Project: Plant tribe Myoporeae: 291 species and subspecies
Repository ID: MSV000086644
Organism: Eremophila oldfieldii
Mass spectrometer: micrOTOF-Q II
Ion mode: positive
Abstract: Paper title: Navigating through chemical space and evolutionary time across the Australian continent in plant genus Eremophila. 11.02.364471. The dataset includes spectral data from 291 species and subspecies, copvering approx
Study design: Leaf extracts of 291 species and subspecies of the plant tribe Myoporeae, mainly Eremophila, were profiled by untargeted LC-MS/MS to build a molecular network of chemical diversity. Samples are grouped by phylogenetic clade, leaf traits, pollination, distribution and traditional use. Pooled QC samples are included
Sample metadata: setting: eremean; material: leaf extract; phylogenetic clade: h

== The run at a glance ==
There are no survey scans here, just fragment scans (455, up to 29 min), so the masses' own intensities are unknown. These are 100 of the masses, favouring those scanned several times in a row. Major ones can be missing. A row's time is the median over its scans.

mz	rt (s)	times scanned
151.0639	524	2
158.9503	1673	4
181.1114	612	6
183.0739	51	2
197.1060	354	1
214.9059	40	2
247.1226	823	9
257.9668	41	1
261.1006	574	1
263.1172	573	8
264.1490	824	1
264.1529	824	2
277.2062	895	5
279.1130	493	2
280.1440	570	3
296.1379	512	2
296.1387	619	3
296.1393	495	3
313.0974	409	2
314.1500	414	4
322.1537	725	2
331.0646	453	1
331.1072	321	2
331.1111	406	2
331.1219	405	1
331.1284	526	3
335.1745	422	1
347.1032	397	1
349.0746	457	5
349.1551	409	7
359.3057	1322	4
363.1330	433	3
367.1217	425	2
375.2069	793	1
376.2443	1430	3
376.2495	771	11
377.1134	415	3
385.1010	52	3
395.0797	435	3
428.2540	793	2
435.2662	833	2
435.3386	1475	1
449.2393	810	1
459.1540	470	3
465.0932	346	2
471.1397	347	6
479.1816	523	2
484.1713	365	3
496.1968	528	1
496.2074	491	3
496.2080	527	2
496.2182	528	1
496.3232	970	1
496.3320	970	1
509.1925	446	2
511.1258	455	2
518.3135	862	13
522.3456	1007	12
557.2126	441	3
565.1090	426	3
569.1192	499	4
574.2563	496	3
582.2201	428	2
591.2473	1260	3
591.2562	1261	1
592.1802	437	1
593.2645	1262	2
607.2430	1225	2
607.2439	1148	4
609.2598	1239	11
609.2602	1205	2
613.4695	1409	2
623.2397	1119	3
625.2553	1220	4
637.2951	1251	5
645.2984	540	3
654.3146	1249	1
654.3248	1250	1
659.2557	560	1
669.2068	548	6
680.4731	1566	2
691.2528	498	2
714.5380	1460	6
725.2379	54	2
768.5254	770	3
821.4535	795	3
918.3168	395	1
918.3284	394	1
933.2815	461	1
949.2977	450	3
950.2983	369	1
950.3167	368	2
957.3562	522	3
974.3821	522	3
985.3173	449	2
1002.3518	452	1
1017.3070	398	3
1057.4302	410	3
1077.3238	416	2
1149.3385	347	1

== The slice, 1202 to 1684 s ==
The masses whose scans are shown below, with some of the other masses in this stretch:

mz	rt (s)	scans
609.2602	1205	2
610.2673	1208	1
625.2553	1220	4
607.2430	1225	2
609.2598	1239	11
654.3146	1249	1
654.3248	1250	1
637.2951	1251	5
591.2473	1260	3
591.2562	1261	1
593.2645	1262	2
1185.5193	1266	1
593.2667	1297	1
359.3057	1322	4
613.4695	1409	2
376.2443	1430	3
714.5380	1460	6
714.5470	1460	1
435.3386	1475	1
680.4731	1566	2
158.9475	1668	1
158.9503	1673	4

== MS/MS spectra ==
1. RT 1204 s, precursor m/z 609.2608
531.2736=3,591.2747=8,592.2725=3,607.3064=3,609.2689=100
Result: Best ion formula, uncertain: C32H42NaO10+. This scan alone may not settle the call.

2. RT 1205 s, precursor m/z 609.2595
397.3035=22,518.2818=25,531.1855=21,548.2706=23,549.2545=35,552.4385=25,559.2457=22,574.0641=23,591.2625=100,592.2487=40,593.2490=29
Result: Best ion formula, uncertain: C32H42NaO10+. This scan alone may not settle the call.

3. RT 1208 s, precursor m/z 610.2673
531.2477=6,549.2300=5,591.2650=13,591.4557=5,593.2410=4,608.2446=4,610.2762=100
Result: Best ion formula, uncertain: C32H42NaO10+. What was isolated is the M+1 isotope of that ion.

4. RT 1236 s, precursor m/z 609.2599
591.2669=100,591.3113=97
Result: Best ion formula, uncertain: C32H42NaO10+. This scan alone may not settle the call.

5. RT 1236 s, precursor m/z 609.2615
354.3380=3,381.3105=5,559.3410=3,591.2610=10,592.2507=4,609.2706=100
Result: Best ion formula, uncertain: C32H42NaO10+. This scan alone may not settle the call.

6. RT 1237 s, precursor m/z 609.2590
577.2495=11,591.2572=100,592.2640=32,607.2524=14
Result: Best ion formula, uncertain: C32H42NaO10+. This scan alone may not settle the call.
Assigned peaks:
591.2572 = C32H40NaO9+ (H2O lost)

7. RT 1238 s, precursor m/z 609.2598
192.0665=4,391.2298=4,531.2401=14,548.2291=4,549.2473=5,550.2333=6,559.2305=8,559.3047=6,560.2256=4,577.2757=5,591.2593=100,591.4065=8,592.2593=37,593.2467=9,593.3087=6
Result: Best ion formula, uncertain: C32H42NaO10+. This scan alone may not settle the call.
Assigned peaks:
591.2593 = C32H40NaO9+ (H2O lost)

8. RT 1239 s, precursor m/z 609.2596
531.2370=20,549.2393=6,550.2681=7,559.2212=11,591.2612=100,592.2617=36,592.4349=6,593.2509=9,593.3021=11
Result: Best ion formula, uncertain: C32H42NaO10+. This scan alone may not settle the call.
Assigned peaks:
549.2393 = C30H38NaO8+ (C2H4O2 lost)
591.2612 = C32H40NaO9+ (H2O lost)

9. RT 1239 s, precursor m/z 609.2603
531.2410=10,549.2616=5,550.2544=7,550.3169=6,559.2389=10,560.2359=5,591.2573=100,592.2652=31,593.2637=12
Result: Best ion formula, uncertain: C32H42NaO10+. This scan alone may not settle the call.
Assigned peaks:
591.2573 = C32H40NaO9+ (H2O lost)

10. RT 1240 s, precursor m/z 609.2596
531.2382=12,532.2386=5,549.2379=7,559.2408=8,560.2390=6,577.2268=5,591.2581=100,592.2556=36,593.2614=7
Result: Best ion formula, uncertain: C32H42NaO10+. This scan alone may not settle the call.
Assigned peaks:
591.2581 = C32H40NaO9+ (H2O lost)

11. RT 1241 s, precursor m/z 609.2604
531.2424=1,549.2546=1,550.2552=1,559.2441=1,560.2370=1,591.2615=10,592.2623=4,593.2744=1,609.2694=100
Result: Best ion formula, uncertain: C32H42NaO10+. This scan alone may not settle the call.
Assigned peaks:
531.2424 = C32H35O7+
559.2441 = C28H40NaO10+ (C4H2 lost)
591.2615 = C32H40NaO9+ (H2O lost)
609.2694 = C32H42NaO10+ (precursor)

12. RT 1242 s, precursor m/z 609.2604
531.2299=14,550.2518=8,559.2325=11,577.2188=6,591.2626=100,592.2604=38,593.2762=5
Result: Best ion formula, uncertain: C32H42NaO10+. This scan alone may not settle the call.
Assigned peaks:
531.2299 = C30H36NaO7+ (C2H6O3 lost)
591.2626 = C32H40NaO9+ (H2O lost)

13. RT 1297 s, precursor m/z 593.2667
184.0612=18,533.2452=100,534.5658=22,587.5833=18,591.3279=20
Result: Best ion formula, uncertain: C32H42NaO9+. This scan alone may not settle the call.
Assigned peaks:
533.2452 = C30H38NaO7+ (C2H4O2 lost)

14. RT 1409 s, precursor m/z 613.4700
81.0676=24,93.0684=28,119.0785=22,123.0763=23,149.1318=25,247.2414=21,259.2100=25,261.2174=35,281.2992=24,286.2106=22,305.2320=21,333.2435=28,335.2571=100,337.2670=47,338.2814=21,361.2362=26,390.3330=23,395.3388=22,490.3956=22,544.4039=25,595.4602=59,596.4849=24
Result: Best ion formula, uncertain: C35H65O8+. This scan alone may not settle the call.
Chance of each structure for C35H64O8 [M+H]+:
Annomuricin B, CCCCCCCCCCCCC(O)C1CCC(C(O)CCCC(O)C(O)CCCCCC(O)CC2=CC(C)OC2=O)O1 (28%)
not listed (72%)
Assigned peaks:
93.0684 = C7H9+
149.1318 = C11H17+
247.2414 = C18H31+
305.2320 = C16H33O5+
333.2435 = C21H33O3+
335.2571 = C21H35O3+
595.4602 = C35H63O7+ (H2O lost)

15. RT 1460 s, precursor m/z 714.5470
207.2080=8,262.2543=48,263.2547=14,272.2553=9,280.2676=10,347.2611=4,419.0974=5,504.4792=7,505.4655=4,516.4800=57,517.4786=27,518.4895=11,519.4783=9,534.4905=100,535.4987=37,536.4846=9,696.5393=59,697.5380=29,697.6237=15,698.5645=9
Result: Best ion formula, uncertain: C40H76NO9+. This scan alone may not settle the call.
Assigned peaks:
262.2543 = C18H32N+
272.2553 = C16H34NO2+
504.4792 = C33H62NO2+
505.4655 = C33H61O3+
516.4800 = C34H62NO2+
518.4895 = C34H64NO2+
519.4783 = C34H63O3+
534.4905 = C34H64NO3+
536.4846 = C37H62NO+
696.5393 = C40H74NO8+ (H2O lost)

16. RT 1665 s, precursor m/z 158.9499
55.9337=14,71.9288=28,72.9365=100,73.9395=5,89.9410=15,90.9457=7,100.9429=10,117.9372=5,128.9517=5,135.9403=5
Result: Reads as inorganic or metal-containing ion.

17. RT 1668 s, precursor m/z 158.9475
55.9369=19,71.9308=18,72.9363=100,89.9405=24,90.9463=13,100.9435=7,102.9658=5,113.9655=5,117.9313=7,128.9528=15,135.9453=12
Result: Reads as inorganic or metal-containing ion.

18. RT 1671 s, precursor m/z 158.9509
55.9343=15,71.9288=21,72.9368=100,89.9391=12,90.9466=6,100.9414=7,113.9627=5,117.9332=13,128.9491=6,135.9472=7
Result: Reads as inorganic or metal-containing ion.

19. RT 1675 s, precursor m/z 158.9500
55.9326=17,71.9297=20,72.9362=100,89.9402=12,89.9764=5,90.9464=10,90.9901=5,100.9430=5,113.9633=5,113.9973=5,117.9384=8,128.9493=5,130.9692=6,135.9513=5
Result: Reads as inorganic or metal-containing ion.

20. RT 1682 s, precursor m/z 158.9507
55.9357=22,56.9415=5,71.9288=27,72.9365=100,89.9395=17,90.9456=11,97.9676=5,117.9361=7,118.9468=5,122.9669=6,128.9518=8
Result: Reads as inorganic or metal-containing ion.

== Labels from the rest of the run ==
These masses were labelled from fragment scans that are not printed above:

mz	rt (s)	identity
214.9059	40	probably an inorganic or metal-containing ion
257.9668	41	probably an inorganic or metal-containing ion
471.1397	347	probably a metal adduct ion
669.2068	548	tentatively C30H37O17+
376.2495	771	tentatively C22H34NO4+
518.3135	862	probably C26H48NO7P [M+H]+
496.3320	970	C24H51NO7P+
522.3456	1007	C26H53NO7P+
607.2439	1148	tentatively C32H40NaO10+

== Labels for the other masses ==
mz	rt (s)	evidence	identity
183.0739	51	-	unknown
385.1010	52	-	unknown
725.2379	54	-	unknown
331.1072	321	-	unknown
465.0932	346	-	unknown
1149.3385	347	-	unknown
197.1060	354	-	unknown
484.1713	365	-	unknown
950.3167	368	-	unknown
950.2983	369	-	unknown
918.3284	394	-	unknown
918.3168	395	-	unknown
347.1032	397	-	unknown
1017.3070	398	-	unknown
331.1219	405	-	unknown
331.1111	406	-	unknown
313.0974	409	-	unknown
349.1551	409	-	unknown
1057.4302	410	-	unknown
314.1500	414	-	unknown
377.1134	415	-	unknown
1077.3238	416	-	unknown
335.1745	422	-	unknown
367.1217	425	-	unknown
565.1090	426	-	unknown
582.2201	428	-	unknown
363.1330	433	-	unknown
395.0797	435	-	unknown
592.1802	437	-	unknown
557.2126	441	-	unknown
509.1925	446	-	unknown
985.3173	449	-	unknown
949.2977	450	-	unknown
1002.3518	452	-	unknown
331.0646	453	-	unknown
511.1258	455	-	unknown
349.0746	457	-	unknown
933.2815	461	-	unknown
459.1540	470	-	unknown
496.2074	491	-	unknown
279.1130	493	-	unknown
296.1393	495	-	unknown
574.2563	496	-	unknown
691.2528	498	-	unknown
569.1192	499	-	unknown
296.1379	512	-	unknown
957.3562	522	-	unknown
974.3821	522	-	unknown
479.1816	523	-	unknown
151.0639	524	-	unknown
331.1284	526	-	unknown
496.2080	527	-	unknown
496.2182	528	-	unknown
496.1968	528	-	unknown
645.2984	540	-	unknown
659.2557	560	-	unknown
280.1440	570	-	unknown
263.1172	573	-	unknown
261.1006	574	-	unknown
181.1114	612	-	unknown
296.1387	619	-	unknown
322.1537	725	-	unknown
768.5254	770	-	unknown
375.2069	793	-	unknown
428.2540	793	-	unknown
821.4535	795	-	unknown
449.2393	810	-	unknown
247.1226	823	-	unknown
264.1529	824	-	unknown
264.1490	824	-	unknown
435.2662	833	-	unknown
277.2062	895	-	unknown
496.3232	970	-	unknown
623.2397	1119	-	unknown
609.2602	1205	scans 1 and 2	tentatively C32H42NaO10+
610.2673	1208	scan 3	perhaps an isotope peak of C32H42NaO10+
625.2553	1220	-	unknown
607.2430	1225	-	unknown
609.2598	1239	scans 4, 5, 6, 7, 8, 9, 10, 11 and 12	tentatively C32H42NaO10+
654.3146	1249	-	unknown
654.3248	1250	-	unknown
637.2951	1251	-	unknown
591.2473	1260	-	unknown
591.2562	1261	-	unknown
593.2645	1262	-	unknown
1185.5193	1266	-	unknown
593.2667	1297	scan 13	tentatively C32H42NaO9+
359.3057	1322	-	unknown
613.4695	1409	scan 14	tentatively C35H65O8+
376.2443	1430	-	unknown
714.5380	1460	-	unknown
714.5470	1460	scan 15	tentatively C40H76NO9+
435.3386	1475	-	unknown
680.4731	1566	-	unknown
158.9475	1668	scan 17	probably an inorganic or metal-containing ion
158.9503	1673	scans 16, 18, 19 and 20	probably an inorganic or metal-containing ion